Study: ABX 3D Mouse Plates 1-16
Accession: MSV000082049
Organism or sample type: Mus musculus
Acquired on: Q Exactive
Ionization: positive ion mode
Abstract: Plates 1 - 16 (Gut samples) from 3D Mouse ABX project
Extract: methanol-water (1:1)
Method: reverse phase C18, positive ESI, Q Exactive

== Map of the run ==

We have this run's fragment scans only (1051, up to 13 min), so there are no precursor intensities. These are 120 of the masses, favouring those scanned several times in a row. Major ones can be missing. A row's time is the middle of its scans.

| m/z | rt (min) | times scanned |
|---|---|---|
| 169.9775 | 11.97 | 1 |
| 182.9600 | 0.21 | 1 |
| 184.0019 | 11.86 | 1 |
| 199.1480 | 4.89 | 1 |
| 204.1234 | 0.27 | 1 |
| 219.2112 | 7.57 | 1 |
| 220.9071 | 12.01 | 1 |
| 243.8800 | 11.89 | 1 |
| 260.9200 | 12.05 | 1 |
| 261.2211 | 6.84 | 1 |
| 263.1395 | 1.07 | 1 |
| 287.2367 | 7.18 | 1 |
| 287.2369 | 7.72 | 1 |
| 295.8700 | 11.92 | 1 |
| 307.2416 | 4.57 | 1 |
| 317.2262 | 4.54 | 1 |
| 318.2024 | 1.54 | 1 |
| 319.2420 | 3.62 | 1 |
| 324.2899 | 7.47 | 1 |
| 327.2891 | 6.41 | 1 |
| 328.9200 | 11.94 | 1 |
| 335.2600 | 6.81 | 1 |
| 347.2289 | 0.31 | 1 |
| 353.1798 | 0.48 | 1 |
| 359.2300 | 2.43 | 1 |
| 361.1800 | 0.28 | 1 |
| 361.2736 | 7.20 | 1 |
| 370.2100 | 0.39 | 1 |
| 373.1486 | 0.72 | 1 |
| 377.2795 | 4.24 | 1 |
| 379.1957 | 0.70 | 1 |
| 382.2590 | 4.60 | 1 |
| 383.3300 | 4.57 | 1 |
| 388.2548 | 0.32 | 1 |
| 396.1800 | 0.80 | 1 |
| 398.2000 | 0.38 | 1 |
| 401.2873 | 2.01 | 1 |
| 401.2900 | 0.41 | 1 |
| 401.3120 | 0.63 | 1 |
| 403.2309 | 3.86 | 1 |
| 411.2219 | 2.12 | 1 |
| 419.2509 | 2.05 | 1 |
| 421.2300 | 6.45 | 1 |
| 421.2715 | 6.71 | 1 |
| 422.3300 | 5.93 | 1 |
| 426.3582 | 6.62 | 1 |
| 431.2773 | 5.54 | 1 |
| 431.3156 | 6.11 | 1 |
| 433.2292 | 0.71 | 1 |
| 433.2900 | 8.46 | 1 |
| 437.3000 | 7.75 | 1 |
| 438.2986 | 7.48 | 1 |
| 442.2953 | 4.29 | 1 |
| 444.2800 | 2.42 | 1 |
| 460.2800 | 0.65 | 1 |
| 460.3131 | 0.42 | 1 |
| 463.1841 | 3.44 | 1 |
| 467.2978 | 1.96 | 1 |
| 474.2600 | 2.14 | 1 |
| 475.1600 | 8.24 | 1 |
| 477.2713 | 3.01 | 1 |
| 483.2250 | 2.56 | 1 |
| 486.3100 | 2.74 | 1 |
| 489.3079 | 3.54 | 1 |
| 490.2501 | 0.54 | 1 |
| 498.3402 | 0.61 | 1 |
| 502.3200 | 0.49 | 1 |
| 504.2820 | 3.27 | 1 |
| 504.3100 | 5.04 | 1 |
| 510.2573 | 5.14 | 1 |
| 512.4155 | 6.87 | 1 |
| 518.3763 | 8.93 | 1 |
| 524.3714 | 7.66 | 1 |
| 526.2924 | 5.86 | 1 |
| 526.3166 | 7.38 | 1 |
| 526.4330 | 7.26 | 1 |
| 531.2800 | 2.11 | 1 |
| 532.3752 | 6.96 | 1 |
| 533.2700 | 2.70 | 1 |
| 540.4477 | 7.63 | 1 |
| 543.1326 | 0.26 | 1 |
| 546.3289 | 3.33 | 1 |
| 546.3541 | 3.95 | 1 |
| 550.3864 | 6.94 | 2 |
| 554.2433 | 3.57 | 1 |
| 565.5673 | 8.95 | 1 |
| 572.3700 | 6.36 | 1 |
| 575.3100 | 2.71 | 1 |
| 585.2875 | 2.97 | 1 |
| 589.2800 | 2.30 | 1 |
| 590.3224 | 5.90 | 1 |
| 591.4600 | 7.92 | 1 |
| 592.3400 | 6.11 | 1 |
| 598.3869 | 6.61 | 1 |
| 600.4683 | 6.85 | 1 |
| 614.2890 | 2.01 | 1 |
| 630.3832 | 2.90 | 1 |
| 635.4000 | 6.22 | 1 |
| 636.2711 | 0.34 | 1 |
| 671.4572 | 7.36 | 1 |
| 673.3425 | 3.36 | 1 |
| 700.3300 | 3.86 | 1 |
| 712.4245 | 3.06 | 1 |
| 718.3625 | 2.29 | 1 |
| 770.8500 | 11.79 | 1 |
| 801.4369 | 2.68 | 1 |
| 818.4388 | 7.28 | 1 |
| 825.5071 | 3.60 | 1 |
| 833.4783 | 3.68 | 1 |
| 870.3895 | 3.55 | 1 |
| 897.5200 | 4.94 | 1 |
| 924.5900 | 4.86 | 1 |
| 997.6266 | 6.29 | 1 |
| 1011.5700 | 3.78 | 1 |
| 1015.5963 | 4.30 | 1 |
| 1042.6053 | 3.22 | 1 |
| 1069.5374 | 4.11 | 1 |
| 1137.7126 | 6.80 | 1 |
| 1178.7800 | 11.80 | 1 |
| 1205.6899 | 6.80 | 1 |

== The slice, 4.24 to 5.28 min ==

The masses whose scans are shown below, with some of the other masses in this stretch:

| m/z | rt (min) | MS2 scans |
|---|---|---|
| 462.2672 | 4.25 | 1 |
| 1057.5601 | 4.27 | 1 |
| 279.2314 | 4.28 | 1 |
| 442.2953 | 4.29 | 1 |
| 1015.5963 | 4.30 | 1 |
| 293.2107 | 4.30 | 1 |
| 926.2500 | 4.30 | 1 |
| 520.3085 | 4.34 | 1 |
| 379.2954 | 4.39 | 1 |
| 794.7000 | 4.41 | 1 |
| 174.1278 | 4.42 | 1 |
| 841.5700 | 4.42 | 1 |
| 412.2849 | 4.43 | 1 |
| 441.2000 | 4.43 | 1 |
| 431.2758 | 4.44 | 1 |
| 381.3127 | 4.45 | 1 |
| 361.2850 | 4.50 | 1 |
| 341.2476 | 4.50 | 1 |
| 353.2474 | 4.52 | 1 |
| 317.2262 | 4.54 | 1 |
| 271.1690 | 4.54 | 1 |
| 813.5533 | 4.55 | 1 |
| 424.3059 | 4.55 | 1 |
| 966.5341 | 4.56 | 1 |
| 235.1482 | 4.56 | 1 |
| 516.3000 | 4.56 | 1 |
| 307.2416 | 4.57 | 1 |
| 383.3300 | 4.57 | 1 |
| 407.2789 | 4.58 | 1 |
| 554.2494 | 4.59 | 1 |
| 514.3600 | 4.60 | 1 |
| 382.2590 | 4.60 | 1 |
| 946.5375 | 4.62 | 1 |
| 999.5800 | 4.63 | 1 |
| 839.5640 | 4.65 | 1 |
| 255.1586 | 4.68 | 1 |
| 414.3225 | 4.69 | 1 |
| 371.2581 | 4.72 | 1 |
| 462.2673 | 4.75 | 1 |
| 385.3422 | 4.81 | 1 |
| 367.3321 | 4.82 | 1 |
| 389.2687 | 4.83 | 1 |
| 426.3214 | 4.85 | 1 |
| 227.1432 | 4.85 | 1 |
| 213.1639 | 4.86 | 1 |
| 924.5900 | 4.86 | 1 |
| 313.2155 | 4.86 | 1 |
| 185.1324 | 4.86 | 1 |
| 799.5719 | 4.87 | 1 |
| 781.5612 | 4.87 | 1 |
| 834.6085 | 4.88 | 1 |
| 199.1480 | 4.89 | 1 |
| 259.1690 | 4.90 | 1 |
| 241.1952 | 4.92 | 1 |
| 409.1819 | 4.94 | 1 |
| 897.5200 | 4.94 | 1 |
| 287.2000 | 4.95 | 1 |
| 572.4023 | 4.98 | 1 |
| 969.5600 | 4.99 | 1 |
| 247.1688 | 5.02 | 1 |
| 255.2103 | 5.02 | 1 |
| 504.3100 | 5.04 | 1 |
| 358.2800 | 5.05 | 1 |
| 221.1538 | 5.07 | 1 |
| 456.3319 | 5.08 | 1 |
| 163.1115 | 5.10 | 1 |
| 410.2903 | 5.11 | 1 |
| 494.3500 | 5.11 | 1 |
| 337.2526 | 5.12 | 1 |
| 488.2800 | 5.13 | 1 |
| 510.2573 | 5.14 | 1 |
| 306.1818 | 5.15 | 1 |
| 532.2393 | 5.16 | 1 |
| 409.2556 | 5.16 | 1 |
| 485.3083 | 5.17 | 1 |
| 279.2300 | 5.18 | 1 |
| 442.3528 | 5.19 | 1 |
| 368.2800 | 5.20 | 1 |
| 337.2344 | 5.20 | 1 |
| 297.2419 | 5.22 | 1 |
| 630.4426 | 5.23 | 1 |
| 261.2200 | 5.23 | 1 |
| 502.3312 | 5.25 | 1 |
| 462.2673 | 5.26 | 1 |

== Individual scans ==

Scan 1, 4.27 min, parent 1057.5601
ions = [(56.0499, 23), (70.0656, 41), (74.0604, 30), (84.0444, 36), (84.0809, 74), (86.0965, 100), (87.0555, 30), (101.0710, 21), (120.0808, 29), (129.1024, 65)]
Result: Low-mass fragments fit 129.1024 C6H13N2O+, 86.0965 C5H12N+, 84.0809 C5H10N+, 84.0444 C4H6NO+, 70.0656 C4H8N+. Possible markers: 86.0965 (leucine or isoleucine immonium), 84.0809 (lysine or pipecolate immonium), 84.0444 (glutamate or glutamine fragment). Formula: undetermined. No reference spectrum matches.

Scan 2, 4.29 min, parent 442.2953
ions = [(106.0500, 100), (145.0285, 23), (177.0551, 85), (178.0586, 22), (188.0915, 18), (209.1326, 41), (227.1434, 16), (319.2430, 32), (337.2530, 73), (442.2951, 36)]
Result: Best ion formula, uncertain: C27H40NO4+. (p = 0.71)

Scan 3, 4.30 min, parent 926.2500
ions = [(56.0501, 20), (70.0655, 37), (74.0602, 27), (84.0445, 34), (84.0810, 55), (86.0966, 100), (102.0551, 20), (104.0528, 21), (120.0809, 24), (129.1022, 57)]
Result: Low-mass fragments fit 129.1022 C6H13N2O+, 86.0966 C5H12N+, 84.0810 C5H10N+, 84.0445 C4H6NO+, 70.0655 C4H8N+. Possible markers: 86.0966 (leucine or isoleucine immonium), 84.0810 (lysine or pipecolate immonium), 84.0445 (glutamate or glutamine fragment). Formula: undetermined. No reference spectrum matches.

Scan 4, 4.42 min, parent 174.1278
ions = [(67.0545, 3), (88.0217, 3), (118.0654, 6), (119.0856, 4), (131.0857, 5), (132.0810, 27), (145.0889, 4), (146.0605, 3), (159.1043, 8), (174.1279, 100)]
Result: Tentative: 2,2,4-Trimethyl-1,2-dihydroquinoline (C12H15N, [M+H]+), CC1=CC(C)(C)Nc2ccccc21, or a close isomer.

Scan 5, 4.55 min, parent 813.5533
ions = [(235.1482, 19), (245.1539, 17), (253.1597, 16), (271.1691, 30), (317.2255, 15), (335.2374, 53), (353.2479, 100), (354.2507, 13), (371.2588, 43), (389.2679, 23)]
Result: Composition C48H77O10+; not identified further. (p = 0.99)

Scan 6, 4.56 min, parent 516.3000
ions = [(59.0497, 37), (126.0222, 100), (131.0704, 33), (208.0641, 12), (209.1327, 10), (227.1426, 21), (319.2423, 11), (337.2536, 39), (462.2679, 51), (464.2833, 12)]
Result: Fragment formulas: 462.2679 C26H40NO4S+, 337.2536 C24H33O+, 126.0222 C2H8NO3S+. Tentative: Taurocholic acid (C26H45NO7S, [M+H]+), CC(CCC(=O)NCCS(=O)(=O)O)C1CCC2C3C(O)CC4CC(O)CCC4(C)C3CC(O)C12C, or a close isomer. Ambiguous: taurohyocholic acid (CC(CCC(=O)NCCS(=O)(=O)O)C1CCC2C3C(O)C(O)C4CC(O)CCC4(C)C3CCC12C) fits too.

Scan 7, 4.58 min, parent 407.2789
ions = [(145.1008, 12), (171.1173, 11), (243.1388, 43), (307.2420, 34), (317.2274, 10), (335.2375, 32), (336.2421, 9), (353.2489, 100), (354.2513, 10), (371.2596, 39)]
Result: [M+H]+ of C24H38O5. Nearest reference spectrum 3-alpha-7-beta-12-keto, CC(CCC(=O)O)C1CCC2C3C(O)CC4CC(O)CCC4(C)C3CC(=O)C12C; the fit is partial, so an isomer is as likely.

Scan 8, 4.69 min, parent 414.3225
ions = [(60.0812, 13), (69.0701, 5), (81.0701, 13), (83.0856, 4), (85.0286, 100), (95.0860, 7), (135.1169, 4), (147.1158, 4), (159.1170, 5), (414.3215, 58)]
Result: Fragments: 95.0860 C7H11+, 85.0286 C4H5O2+, 81.0701 C6H9+, 60.0812 C3H10N+. CAR 16:1;O, C23H43NO5, [M+H]+; acylcarnitine by its class-specific fragments.

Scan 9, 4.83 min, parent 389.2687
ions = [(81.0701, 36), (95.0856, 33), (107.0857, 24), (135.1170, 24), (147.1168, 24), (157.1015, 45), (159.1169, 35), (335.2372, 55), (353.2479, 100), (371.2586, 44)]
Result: Composition C24H37O4+; not identified further. (p = 1.00)

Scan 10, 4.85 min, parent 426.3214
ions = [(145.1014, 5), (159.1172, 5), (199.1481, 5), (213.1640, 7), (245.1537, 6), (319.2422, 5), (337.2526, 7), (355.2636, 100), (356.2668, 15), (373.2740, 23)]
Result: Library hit: cholic acid; C24H40O5; [M+NH4]+; C1CC(O)CC2CC(O)C3C(CC(O)C4(C)C(C(C)CCC(=O)O)CCC34)C12C.

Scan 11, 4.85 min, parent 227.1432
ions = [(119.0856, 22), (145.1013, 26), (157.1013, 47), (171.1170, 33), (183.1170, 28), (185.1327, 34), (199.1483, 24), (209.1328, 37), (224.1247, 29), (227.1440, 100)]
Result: Assigned ions: 209.1328 C16H17+, 185.1327 C14H17+, 183.1170 C14H15+, 171.1170 C13H15+, 157.1013 C12H13+, 145.1013 C11H13+. Composition C16H19O+; not identified further. (p = 0.96)

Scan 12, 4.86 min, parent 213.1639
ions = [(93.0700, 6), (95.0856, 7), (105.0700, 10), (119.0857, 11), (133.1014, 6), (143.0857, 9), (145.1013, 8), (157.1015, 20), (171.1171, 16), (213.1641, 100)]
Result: Composition C16H21+; not identified further. (p = 1.00)

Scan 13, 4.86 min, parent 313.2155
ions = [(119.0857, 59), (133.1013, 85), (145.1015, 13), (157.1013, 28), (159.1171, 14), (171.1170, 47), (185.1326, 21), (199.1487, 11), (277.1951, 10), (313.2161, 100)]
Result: Fragment formulas: 171.1170 C13H15+, 133.1013 C10H13+, 119.0857 C9H11+. Best ion formula, uncertain: C21H29O2+. (p = 0.81)

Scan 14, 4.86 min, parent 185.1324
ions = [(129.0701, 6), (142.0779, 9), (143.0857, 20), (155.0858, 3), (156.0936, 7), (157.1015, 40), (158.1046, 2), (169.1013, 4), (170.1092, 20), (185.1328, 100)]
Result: Assigned product ions: 157.1015 C12H13+, 143.0857 C11H11+, 129.0701 C10H9+. Composition C14H17+; not identified further. (p = 1.00)

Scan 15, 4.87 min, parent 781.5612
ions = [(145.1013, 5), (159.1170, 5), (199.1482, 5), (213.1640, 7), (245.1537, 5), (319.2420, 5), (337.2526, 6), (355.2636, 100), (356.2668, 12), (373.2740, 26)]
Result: Composition C48H77O8+; not identified further. (p = 1.00)

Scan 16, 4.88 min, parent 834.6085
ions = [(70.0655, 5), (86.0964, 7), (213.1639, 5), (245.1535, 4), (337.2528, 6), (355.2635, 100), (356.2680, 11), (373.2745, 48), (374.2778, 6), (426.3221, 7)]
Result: Elutes with scan 10, and together they fit one molecule, C24H40O5, as [M+NH4]+ there and [2M+NH4]+ here. That would make the ion C48H84NO10+.

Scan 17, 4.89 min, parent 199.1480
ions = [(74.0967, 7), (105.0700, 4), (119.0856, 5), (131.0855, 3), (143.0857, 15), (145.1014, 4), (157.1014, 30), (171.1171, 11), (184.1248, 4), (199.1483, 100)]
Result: Fragment formulas: 157.1014 C12H13+, 143.0857 C11H11+. Composition C15H19+; not identified further. (p = 1.00)

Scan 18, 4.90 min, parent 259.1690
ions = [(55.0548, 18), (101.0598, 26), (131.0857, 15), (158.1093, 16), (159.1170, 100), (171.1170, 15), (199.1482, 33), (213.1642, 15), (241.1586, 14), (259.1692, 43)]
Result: Composition C17H23O2+; not identified further. (p = 0.99)

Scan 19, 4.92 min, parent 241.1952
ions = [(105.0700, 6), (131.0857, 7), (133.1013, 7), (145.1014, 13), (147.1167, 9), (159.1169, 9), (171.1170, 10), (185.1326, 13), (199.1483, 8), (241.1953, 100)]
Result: Composition C18H25+; not identified further. (p = 0.99)

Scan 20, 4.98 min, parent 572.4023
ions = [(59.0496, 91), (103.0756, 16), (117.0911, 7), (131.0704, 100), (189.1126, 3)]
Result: Assigned ions: 131.0704 C6H11O3+, 103.0756 C5H11O2+, 59.0496 C3H7O+. Ion C27H58NO11+, likely [M+NH4]+ of C27H54O11; structure open. (p = 0.99).
Candidates for C27H54O11 [M+NH4]+, with the chance of each: 10% CC(O)COC(C)COC(C)COC(C)COC(C)COC(C)COC(C)COC(C)COC(C)C(=O)O (in silico); 8% CC(O)COC(C)COC(C)COC(C)C(=O)OC(C)COC(C)COC(C)COC(C)COC(C)CO; 7% CC(O)COC(C)COC(C)COC(C)COC(C)COC(C)COC(C)COC(C)COCCC(=O)O; 75% not listed

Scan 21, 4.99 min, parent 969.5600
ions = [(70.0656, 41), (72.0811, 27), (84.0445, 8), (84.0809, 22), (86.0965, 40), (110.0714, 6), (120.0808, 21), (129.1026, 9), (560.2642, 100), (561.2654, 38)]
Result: Low-mass fragments fit 120.0808 C8H10N+, 86.0965 C5H12N+, 84.0809 C5H10N+, 72.0811 C4H10N+, 70.0656 C4H8N+. Possible markers: 120.0808 (phenylalanine immonium), 86.0965 (leucine or isoleucine immonium), 84.0809 (lysine or pipecolate immonium). Formula: undetermined. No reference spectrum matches.

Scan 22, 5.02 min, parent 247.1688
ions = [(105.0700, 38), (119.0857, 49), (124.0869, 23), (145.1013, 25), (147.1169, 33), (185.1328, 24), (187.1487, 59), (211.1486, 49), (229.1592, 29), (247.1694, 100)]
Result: Composition C16H23O2+; not identified further. (p = 1.00)

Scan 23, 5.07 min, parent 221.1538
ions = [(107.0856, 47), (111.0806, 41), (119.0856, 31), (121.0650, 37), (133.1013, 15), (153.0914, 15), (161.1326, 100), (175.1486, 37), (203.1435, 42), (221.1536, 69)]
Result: Composition C14H21O2+; not identified further. (p = 1.00)

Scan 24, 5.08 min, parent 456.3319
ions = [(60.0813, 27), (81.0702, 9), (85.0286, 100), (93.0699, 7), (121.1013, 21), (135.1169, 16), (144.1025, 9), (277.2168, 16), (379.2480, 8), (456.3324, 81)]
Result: Peaks explained: 277.2168 C18H29O2+, 121.1013 C9H13+, 85.0286 C4H5O2+, 60.0813 C3H10N+. acylcarnitine; CAR 18:2;O2; C25H45NO6; [M+H]+.

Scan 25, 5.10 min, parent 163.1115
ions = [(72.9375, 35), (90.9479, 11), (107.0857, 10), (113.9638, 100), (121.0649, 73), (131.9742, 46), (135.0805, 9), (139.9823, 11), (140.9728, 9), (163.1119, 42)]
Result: Precursor loses C3H6 to 121.0649. Assigned ions: 135.0805 C9H11O+, 121.0649 C8H9O+, 107.0857 C8H11+. Best ion formula, uncertain: C11H15O+. Much of the strong signal is not assigned to this ion.

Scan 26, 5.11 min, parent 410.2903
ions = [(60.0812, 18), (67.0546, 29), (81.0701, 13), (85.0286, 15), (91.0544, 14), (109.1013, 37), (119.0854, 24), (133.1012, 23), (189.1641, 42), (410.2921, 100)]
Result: Composition C23H40NO5+; not identified further. (p = 0.98)

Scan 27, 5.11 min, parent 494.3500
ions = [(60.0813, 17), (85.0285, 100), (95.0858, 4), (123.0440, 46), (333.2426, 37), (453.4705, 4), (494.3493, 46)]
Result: Peaks explained: 333.2426 C21H33O3+, 123.0440 C7H7O2+, 95.0858 C7H11+, 85.0285 C4H5O2+, 60.0813 C3H10N+. [M+H]+ of CAR 21:4;O2, C28H47NO6 (rule-based lipid annotation).

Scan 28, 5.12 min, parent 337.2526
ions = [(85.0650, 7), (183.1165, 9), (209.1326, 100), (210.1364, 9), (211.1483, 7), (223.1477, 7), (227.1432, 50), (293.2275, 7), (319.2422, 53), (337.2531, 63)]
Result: Best ion formula, uncertain: C24H33O+. (p = 0.84)

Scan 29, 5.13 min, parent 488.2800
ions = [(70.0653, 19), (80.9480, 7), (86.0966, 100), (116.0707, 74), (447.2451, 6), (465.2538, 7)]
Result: Composition C26H43NNaO4S+; not identified further. This ion alone may not settle the call. (p = 0.94)

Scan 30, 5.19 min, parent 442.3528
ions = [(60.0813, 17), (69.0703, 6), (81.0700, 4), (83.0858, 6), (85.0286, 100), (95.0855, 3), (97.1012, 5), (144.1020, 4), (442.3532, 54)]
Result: Level 3: CAR 18:1;O | C25H47NO5 | [M+H]+.

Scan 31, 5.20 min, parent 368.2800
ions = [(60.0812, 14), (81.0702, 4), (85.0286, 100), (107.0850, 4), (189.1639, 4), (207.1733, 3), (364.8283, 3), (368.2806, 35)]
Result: Peaks explained: 85.0286 C4H5O2+, 60.0812 C3H10N+. Composition C21H38NO4+; not identified further. (p = 0.99)

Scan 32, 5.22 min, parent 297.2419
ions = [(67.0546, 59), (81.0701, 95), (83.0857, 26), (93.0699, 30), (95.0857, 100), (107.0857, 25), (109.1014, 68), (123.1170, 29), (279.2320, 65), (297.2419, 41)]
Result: Assigned ions: 95.0857 C7H11+, 81.0701 C6H9+. Composition C18H33O3+; not identified further. (p = 1.00)

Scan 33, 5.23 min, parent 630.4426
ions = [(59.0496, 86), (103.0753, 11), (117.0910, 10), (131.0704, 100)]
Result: Ion C30H64NO12+, likely [M+NH4]+ of C30H60O12; structure open. (p = 0.95).
Candidates for C30H60O12 [M+NH4]+, with the chance of each: 11% CC(O)COC(C)COC(C)COC(C)COC(C)COC(C)COC(C)COC(C)COC(C)COC(C)C(=O)O (in silico); 4% CC(O)COC(C)COC(C)COC(C)COC(C)COC(C)COC(C)COC(C)COC(C)COCCC(=O)O; 85% not listed

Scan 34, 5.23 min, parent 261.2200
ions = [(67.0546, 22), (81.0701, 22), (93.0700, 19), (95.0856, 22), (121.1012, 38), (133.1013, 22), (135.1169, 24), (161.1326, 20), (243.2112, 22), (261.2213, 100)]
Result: Composition C18H29O+; not identified further. (p = 1.00) Likely class: Fatty Acyls.

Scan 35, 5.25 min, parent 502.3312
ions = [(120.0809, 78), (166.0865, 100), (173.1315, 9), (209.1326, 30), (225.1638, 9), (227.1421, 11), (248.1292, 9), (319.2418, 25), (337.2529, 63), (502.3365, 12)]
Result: Assigned ions: 337.2529 C24H33O+, 209.1326 C16H17+, 166.0865 C9H12NO2+, 120.0809 C8H10N+. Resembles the [M+H-2H2O]+ spectrum of Phe-DCA (CC(CCC(=O)NC(Cc1ccccc1)C(=O)O)C1CCC2C3CCC4CC(O)CCC4(C)C3CC(O)C12C, m/z 504.3472); the precursor differs by -H2. Ion formula C33H44NO3+. The scaffold is a hypothesis.

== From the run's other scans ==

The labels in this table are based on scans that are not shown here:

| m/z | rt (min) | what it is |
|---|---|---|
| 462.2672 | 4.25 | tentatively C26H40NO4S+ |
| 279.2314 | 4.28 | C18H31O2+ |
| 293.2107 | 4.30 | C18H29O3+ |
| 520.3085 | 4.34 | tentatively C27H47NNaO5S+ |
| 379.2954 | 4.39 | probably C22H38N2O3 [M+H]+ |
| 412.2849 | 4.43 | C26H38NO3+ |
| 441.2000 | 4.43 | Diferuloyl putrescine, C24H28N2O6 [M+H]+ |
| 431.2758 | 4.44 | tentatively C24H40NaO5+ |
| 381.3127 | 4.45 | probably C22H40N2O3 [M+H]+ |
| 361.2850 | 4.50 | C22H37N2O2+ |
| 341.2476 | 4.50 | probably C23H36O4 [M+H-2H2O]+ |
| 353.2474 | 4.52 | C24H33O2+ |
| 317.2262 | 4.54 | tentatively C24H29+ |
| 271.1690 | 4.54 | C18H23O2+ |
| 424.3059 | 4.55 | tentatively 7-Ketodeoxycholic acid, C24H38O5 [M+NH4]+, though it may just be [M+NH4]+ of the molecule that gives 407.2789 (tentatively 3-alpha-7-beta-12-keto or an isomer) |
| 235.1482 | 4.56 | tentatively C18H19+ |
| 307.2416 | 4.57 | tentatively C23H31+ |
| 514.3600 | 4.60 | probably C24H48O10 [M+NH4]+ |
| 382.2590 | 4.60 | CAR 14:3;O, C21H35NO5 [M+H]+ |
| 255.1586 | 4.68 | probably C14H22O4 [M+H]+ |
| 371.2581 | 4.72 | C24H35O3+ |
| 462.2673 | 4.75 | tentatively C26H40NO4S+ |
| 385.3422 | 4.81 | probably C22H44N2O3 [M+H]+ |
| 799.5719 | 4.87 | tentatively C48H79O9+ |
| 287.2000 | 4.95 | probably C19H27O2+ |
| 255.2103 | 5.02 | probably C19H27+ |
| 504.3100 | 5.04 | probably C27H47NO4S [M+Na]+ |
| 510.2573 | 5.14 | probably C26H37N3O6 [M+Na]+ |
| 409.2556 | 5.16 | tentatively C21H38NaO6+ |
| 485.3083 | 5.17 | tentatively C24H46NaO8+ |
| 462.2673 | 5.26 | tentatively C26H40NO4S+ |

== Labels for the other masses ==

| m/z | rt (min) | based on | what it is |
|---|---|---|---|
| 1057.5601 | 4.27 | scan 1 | unassigned |
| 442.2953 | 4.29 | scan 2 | tentatively C27H40NO4+ |
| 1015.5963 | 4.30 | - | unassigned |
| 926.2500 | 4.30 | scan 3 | unassigned |
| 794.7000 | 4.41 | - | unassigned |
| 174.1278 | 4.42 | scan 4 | tentatively 2,2,4-Trimethyl-1,2-dihydroquinoline or an isomer, C12H15N [M+H]+, usually a lab contaminant |
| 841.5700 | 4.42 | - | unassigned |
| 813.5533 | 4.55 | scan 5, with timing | probably [2M+H]+ of the molecule that gives 407.2789 (tentatively 3-alpha-7-beta-12-keto or an isomer) |
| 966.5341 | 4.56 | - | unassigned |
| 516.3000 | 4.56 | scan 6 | tentatively Taurocholic acid or an isomer, C26H45NO7S [M+H]+ |
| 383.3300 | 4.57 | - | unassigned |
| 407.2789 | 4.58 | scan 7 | tentatively 3-alpha-7-beta-12-keto or an isomer, C24H38O5 [M+H]+ |
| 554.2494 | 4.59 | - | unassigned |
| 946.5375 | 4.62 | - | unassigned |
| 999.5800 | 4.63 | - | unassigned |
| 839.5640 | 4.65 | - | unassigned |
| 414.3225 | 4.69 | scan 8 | CAR 16:1;O, C23H43NO5 [M+H]+ |
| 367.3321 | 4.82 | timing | probably [M+H-H2O]+ of the molecule that gives 385.3422 (C22H44N2O3) |
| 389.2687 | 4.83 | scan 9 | C24H37O4+ |
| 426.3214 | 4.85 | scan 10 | putatively cholic acid, C24H40O5 [M+NH4]+ |
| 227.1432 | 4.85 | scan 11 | C16H19O+ |
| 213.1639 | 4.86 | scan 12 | C16H21+ |
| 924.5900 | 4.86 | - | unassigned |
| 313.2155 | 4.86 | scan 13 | tentatively C21H29O2+ |
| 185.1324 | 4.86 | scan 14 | C14H17+ |
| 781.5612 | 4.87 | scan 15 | C48H77O8+ |
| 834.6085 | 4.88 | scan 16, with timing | probably [2M+NH4]+ of the molecule that gives 426.3214 (putatively cholic acid) |
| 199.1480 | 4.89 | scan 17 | C15H19+ |
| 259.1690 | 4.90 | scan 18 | C17H23O2+ |
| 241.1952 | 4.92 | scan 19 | C18H25+ |
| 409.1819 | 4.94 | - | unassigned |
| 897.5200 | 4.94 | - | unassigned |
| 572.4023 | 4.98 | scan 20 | probably C27H54O11 [M+NH4]+ |
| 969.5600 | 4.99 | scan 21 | unassigned |
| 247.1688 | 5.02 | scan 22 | C16H23O2+ |
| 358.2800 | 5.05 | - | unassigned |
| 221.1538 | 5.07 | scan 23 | C14H21O2+ |
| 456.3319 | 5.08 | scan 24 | CAR 18:2;O2, C25H45NO6 [M+H]+ |
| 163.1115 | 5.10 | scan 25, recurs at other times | tentatively C11H15O+ (the spectrum may be mixed) (perhaps background, or a peak's tail) |
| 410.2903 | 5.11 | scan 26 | C23H40NO5+ |
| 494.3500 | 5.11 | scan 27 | CAR 21:4;O2, C28H47NO6 [M+H]+ |
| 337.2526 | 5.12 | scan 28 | tentatively C24H33O+ |
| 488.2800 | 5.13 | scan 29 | probably C26H43NNaO4S+ |
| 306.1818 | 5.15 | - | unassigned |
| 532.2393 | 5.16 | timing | probably [M+2Na-H]+ of the molecule that gives 510.2573 (C26H37N3O6) |
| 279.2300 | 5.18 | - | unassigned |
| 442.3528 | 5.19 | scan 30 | CAR 18:1;O, C25H47NO5 [M+H]+ |
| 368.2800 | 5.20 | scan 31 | C21H38NO4+ |
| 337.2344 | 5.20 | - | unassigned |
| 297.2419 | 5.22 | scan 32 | C18H33O3+ |
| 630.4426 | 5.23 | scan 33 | probably C30H60O12 [M+NH4]+ |
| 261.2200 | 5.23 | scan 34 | C18H29O+ |
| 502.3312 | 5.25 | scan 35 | C33H44NO3+ |

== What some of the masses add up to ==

- At 4.58 min, 2 masses probably come from one molecule, tentatively 3-alpha-7-beta-12-keto or an isomer (C24H38O5): 407.2789 [M+H]+ and 813.5533 [2M+H]+.
- At 4.81 min, 2 masses probably come from one molecule, C22H44N2O3: 385.3422 [M+H]+ and 367.3321 [M+H-H2O]+.
- At 4.85 min, 2 masses probably come from one molecule, putatively cholic acid (C24H40O5): 426.3214 [M+NH4]+ and 834.6085 [2M+NH4]+.
- At 5.14 min, 2 masses probably come from one molecule, C26H37N3O6: 510.2573 [M+Na]+ and 532.2393 [M+2Na-H]+.